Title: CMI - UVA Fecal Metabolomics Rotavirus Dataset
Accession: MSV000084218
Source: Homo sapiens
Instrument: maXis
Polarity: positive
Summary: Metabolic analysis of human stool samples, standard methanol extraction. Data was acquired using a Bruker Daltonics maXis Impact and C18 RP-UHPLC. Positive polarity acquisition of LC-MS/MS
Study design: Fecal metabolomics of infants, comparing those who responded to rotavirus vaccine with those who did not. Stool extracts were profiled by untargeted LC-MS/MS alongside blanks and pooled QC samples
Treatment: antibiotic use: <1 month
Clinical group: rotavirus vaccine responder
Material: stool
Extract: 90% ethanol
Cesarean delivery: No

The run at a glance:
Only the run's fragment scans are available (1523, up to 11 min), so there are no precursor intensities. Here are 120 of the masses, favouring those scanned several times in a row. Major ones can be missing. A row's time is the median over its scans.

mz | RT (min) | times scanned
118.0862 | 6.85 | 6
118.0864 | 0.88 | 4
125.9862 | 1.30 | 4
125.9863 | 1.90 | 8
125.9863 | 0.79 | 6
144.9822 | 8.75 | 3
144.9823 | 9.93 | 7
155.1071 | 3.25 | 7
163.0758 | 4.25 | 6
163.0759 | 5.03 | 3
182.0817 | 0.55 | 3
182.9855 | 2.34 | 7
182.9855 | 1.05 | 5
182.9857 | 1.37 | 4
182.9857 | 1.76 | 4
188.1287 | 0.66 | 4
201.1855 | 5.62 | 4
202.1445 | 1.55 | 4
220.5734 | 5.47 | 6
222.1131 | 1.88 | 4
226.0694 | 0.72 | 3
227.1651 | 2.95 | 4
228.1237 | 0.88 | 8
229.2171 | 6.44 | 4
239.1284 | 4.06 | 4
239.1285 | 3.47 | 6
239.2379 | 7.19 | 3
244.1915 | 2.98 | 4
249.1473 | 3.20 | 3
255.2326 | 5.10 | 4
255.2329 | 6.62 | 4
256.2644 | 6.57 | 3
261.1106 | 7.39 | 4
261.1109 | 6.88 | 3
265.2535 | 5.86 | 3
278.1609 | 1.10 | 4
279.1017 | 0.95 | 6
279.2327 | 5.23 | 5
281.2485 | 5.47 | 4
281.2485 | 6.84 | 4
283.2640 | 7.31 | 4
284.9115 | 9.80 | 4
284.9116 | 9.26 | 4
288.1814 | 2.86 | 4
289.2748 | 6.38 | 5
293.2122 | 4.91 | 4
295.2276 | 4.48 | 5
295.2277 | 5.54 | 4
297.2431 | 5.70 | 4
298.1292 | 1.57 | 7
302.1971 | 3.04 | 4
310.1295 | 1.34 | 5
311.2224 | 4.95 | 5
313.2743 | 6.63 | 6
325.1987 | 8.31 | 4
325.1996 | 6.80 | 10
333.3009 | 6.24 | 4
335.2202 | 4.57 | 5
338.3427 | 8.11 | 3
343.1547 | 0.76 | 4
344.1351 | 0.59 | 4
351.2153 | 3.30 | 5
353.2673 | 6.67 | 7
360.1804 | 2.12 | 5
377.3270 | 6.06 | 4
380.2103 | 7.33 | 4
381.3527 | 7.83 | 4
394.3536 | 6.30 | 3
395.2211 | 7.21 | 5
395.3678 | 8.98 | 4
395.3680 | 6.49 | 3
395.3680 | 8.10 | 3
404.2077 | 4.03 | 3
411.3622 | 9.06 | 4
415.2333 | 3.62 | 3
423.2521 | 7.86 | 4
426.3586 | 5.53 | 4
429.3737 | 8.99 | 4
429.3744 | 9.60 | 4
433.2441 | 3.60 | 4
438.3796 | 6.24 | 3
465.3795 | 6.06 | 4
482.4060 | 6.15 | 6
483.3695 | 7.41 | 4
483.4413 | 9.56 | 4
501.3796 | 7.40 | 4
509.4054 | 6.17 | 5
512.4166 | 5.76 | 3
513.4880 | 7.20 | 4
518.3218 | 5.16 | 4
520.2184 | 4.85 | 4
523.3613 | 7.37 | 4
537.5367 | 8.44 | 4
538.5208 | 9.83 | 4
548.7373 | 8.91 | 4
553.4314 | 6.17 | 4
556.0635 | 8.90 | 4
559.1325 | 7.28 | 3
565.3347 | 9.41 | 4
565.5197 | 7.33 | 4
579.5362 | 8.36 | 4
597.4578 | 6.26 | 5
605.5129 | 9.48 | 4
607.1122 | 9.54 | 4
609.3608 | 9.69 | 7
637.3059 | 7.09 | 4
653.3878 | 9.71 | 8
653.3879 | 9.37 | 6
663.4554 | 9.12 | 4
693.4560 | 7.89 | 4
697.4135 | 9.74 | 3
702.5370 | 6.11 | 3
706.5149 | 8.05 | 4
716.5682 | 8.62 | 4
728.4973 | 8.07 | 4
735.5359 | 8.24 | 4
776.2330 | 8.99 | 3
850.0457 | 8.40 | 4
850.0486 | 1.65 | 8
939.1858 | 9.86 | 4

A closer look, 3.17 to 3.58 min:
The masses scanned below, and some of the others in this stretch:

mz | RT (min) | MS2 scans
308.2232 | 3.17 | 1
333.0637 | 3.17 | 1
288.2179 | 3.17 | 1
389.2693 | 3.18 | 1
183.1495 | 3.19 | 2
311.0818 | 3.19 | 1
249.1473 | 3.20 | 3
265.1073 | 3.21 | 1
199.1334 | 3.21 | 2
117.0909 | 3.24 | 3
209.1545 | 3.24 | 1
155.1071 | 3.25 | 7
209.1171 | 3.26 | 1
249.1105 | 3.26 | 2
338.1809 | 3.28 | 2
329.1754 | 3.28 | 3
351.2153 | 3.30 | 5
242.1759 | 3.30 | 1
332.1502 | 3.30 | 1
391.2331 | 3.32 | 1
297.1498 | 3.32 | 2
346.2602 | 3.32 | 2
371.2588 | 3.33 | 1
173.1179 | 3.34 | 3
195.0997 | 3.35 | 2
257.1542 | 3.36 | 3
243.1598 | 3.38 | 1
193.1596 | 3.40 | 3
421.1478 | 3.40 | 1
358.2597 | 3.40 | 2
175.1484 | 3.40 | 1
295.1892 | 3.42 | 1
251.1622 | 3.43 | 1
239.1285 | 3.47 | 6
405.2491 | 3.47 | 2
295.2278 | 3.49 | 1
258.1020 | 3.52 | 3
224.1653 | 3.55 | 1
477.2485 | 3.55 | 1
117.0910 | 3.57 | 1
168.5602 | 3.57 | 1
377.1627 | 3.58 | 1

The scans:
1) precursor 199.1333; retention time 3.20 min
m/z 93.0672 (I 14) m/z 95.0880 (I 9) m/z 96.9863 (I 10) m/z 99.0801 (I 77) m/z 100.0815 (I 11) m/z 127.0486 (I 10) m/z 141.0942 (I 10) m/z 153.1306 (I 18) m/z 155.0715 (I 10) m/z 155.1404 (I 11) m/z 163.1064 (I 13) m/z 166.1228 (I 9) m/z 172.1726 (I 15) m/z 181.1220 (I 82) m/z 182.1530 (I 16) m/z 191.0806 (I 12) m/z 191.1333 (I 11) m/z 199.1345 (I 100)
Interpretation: Mass differences fit H2O to 181.1220. Tentative formulas, best first: C11H19O3+ 0.59. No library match.

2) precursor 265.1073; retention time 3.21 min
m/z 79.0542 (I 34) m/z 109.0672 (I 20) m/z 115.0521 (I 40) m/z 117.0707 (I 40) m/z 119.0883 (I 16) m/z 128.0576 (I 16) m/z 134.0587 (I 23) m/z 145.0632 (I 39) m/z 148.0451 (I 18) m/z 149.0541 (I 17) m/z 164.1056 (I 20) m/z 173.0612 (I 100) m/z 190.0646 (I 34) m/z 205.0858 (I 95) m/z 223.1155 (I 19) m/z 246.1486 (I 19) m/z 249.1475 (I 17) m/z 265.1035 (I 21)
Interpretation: Mass differences fit C2H4O2 to 205.0858. Ion formula probably C14H17O5+. Much of the strong signal is not assigned to this ion.

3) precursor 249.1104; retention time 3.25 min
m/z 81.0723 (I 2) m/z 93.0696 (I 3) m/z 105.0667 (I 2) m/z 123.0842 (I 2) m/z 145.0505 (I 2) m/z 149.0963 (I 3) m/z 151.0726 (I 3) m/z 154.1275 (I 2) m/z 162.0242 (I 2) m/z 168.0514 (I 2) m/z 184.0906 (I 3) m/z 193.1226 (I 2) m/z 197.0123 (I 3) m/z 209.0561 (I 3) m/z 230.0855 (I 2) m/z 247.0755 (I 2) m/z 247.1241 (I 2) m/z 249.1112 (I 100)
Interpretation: Ion formula probably C12H18NaO4+.

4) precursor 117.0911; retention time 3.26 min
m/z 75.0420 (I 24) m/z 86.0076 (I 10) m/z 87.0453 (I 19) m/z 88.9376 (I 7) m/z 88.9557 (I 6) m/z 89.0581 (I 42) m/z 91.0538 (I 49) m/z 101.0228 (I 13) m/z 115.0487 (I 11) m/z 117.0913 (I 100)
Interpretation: Ion formula C6H13O2+; adduct and structure open. A better scan would help confirm this.

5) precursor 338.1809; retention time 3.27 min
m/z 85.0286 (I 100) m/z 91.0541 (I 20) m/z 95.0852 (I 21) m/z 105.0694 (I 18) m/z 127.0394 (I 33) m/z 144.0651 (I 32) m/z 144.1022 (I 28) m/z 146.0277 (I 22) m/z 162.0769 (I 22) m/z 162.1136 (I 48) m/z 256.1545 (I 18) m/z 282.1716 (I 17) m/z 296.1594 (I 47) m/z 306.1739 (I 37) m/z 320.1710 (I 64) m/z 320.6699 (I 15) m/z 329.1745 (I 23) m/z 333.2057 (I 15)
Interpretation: Small ions: 144.1022 C7H14NO2+, 144.0651 C6H10NO3+, 127.0394 C6H7O3+, 95.0852 C7H11+, 85.0286 C4H5O2+. Formula: undetermined. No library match.

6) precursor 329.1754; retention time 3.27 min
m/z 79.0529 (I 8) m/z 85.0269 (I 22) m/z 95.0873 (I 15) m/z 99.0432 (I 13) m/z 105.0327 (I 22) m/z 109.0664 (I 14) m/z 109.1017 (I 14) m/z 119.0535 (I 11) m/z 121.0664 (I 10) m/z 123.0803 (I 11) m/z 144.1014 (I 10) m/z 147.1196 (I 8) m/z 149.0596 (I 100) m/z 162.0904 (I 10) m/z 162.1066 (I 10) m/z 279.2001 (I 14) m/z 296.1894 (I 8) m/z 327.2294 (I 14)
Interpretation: C20H25O4+; most likely C20H24O4 as [M+H]+. No structure assigned. (p = 0.79)

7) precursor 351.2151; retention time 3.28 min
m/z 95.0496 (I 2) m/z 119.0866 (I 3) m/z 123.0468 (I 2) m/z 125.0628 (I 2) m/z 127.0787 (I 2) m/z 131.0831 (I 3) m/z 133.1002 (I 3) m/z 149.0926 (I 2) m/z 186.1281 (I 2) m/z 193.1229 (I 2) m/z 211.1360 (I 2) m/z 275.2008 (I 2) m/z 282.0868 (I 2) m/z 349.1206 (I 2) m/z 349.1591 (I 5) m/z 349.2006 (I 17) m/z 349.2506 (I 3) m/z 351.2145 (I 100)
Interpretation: Ion formula probably C18H32NaO5+. A better scan would help confirm this.

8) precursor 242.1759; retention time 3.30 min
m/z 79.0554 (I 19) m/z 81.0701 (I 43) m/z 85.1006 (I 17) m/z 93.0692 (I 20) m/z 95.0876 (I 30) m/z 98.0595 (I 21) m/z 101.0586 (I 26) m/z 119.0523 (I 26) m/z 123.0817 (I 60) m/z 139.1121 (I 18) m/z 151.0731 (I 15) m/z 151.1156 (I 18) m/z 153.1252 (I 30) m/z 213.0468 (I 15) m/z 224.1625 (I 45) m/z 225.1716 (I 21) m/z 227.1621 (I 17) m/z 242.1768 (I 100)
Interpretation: Small ions: 139.1121 C9H15O+, 93.0692 C7H9+, 85.1006 C6H13+, 81.0701 C6H9+. Formula: undetermined. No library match.

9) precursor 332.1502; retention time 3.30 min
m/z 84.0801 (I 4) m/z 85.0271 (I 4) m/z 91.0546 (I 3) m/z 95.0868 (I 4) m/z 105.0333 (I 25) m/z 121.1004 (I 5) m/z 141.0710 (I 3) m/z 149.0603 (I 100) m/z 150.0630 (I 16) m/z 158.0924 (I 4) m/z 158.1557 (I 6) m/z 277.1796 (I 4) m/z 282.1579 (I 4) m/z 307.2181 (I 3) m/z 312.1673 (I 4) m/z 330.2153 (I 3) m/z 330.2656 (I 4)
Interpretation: Ion formula C18H22NO5+; adduct and structure open. A better scan would help confirm this. (p = 0.95)

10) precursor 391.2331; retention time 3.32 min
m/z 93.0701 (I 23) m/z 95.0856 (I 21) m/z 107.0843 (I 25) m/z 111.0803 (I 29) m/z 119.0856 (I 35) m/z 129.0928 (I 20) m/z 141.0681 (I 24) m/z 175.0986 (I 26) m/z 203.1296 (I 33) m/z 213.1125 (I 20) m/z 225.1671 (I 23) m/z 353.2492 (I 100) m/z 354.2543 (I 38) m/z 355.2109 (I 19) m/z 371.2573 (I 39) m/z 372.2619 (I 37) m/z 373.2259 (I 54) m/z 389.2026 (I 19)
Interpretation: Mass differences fit 2 H2O to 355.2109. Ion formula probably C19H35O8+. A better scan would help confirm this. Much of the strong signal is not assigned to this ion.

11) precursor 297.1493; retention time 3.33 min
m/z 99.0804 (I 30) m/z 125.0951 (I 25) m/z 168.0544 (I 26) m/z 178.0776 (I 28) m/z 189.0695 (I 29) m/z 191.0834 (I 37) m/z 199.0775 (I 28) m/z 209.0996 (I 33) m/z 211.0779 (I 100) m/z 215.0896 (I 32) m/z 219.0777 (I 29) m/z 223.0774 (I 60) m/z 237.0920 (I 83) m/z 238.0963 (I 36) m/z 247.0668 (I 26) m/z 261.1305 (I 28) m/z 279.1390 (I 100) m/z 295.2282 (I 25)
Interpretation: Mass differences fit H2O to 279.1390. Small ions: 99.0804 C6H11O+. Formula: undetermined. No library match.

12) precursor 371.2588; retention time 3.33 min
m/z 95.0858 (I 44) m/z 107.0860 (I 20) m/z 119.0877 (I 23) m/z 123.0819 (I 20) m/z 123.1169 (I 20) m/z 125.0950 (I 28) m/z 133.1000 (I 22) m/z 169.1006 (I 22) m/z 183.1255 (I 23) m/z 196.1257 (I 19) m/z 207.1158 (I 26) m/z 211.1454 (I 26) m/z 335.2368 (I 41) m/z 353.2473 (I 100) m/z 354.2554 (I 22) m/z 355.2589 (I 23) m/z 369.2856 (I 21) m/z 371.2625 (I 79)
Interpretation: Mass differences fit H2O to 353.2473, 2 H2O to 335.2368. Small ions: 169.1006 C13H13+, 123.1169 C9H15+, 107.0860 C8H11+, 95.0858 C7H11+. Formula: undetermined. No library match.

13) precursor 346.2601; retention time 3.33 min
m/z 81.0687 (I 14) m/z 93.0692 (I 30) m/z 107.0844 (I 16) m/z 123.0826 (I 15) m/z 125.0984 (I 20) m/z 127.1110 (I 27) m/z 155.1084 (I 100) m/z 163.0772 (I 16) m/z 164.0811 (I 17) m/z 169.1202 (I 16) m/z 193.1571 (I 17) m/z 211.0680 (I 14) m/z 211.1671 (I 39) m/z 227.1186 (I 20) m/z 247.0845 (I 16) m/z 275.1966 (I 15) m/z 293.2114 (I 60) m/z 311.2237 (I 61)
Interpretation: Ion formula probably C18H36NO5+. Much of the strong signal is not assigned to this ion.

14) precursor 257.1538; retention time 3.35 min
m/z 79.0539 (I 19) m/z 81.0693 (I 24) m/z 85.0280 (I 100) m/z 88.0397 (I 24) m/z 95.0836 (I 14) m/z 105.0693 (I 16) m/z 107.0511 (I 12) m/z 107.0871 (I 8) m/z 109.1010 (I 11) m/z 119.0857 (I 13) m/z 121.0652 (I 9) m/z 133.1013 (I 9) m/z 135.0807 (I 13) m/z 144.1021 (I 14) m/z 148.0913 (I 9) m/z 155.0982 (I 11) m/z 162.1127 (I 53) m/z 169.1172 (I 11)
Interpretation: Ion formula probably C17H21O2+. A better scan would help confirm this. (p = 0.90)

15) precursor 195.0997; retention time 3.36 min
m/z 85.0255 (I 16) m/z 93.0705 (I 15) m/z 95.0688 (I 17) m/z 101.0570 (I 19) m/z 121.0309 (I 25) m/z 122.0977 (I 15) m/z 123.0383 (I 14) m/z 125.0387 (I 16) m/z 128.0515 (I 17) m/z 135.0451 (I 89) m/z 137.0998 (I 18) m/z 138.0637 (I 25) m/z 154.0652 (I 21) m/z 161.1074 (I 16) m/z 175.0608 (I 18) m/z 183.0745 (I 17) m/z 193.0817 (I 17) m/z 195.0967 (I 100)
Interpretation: Formula: undetermined. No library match.

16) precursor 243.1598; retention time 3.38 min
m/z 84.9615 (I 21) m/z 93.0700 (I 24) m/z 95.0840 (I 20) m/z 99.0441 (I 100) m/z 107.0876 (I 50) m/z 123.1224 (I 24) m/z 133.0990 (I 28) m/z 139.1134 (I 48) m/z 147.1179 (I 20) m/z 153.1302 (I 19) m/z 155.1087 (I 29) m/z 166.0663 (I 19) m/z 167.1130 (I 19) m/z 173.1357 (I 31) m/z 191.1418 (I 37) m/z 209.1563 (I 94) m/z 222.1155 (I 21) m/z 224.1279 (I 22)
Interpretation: Ion formula probably C13H23O4+. Much of the strong signal is not assigned to this ion.

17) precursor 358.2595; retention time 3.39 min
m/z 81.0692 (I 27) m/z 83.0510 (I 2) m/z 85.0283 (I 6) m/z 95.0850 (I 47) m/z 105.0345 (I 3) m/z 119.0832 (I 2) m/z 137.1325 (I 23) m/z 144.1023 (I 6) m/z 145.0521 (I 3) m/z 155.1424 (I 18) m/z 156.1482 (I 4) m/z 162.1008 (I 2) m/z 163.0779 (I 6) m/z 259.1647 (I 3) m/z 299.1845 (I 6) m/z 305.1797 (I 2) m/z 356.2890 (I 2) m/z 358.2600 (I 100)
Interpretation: Mass differences fit C3H9N to 299.1845. C19H36NO5+; most likely C19H35NO5 as [M+H]+. No structure assigned. (p = 0.76)

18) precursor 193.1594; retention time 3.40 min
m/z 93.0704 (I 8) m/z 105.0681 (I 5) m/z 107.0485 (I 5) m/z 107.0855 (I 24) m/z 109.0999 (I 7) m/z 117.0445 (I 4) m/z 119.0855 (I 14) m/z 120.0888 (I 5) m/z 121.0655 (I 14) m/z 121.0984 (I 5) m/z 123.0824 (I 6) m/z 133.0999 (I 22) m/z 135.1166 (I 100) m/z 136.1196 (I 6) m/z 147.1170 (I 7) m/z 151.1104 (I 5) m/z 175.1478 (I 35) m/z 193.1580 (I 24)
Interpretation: Mass differences fit H2O to 175.1478. C13H21O+; most likely C13H20O as [M+H]+. No structure assigned. (p = 0.76).
Structure candidates for C13H20O [M+H]+, most likely first: Ionone, CC(=O)C=CC1C(C)=CCCC1(C)C (0.09); 1-(3-methyl-6-prop-1-en-2-ylcyclohex-2-en-1-yl)propan-2-one, C=C(C)C1CCC(C)=CC1CC(C)=O (0.05); pseudoionone, CC(=O)C=CC=C(C)CCC=C(C)C (0.04); not listed (0.82)

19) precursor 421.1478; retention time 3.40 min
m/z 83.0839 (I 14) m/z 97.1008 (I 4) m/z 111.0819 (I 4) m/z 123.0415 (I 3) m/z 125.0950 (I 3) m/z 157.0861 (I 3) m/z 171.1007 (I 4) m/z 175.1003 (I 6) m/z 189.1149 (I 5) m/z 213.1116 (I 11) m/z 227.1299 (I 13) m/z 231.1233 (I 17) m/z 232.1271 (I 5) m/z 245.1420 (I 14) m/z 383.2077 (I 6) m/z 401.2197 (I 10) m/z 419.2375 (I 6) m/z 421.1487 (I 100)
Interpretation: Ion formula probably C19H26NaO9+. This ion alone may not settle the call.

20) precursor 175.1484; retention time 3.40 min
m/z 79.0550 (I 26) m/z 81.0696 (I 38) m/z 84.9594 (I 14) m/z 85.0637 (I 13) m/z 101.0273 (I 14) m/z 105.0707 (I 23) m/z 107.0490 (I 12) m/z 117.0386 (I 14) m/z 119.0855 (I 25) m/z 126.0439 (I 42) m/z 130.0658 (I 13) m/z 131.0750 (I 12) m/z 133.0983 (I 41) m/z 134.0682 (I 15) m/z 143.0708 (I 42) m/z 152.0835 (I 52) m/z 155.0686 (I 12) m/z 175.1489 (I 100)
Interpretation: Mass differences fit C4H8 to 119.0855. Ion formula probably C13H19+. Much of the strong signal is not assigned to this ion.

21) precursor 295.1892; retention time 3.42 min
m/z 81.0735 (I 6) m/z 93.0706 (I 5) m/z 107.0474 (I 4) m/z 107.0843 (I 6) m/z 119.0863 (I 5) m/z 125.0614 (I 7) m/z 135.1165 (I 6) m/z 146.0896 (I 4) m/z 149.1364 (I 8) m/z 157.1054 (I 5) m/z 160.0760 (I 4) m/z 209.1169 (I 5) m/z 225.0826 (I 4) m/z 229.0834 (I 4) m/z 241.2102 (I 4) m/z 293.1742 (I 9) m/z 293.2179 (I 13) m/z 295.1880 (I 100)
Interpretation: Small ions: 135.1165 C10H15+, 119.0863 C9H11+, 93.0706 C7H9+. Formula: undetermined. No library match.

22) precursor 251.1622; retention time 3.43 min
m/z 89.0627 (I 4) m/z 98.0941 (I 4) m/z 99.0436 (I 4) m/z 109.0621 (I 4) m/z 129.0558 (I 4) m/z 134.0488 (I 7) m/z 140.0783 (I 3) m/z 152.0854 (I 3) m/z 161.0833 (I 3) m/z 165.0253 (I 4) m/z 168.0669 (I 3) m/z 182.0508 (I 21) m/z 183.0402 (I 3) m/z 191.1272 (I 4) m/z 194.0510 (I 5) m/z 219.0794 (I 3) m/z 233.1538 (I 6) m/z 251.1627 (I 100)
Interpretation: Formula: undetermined. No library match.

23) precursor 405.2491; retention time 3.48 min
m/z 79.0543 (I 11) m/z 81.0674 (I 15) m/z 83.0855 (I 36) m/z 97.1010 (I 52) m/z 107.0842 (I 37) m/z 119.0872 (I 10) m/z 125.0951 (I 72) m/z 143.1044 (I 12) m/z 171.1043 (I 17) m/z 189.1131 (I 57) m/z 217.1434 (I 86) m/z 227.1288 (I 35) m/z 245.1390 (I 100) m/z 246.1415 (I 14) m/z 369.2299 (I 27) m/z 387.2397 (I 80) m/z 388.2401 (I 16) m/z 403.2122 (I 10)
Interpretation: Ion formula probably C20H37O8+.

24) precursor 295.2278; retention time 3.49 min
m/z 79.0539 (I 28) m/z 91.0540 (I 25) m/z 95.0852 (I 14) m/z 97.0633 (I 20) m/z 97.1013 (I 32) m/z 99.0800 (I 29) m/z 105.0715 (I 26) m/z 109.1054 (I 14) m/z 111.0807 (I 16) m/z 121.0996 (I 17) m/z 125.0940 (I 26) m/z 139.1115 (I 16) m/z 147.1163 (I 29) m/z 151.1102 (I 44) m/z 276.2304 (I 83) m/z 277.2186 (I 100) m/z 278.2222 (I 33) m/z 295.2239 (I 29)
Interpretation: Ion formula C18H31O3+; adduct and structure open.

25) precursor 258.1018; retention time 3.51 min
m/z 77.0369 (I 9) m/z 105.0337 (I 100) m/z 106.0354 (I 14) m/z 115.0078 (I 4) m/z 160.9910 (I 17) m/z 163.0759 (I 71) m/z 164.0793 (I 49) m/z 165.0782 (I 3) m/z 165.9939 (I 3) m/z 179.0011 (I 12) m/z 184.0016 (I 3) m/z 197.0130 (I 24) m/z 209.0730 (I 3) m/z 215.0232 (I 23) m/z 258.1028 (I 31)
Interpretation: Probably not a sample metabolite as such: calcium adduct ion, CaC10H20NO4+. (p = 0.52)

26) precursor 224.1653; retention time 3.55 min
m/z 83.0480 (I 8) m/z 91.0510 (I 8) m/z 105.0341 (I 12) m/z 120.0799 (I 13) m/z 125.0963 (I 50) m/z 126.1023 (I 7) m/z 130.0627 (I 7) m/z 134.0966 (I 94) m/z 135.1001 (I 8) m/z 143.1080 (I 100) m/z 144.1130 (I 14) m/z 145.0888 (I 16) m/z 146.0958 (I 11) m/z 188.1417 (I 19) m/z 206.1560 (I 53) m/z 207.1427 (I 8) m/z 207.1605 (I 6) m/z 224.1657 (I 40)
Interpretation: C13H22NO2+; most likely C13H21NO2 as [M+H]+. No structure assigned. A better scan would help confirm this. (p = 0.92)

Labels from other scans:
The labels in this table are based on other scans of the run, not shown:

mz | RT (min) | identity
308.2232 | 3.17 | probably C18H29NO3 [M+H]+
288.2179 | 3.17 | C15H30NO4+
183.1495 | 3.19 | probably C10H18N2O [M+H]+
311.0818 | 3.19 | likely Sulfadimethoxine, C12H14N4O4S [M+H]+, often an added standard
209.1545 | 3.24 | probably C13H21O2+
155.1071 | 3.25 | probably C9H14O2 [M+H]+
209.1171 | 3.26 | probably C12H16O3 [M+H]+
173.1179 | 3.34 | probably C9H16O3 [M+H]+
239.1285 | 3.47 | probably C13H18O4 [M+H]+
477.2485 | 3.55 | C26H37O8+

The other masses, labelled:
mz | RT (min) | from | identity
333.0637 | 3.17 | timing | probably [M+Na]+ of the molecule that gives 311.0818 (likely Sulfadimethoxine), often an added standard
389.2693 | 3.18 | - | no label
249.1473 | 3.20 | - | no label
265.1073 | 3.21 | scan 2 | tentatively C14H17O5+ (the spectrum may be mixed)
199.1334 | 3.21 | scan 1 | no label
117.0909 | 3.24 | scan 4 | probably C6H13O2+
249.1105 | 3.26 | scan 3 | tentatively C12H18NaO4+
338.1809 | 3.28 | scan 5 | no label
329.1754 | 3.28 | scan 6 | probably C20H24O4 [M+H]+
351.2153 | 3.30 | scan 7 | tentatively C18H32NaO5+
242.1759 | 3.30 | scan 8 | no label
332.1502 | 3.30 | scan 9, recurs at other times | probably C18H22NO5+ (perhaps background, or a peak's tail)
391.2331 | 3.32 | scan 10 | tentatively C19H35O8+ (the spectrum may be mixed)
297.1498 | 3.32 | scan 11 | no label
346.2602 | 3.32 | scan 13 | tentatively C18H36NO5+ (the spectrum may be mixed)
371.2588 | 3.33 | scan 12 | no label
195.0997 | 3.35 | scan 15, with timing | probably [M+Na]+ of the molecule that gives 173.1179 (C9H16O3)
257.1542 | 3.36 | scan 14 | tentatively C17H21O2+
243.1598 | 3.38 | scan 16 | tentatively C13H23O4+ (the spectrum may be mixed)
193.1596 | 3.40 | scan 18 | probably C13H20O [M+H]+
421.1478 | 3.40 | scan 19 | tentatively C19H26NaO9+
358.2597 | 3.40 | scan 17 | probably C19H35NO5 [M+H]+
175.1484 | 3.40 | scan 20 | tentatively C13H19+ (the spectrum may be mixed)
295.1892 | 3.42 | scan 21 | no label
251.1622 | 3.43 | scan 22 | no label
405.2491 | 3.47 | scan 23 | tentatively C20H37O8+
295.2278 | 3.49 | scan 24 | probably C18H31O3+
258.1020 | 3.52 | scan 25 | probably a calcium adduct ion
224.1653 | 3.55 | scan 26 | probably C13H21NO2 [M+H]+
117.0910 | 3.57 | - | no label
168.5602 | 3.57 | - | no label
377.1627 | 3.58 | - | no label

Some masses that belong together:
- At 3.19 min, 2 masses probably come from one molecule, likely Sulfadimethoxine (C12H14N4O4S), often an added standard: 311.0818 [M+H]+ and 333.0637 [M+Na]+.
- At 3.34 min, 2 masses probably come from one molecule, C9H16O3: 173.1179 [M+H]+ and 195.0997 [M+Na]+.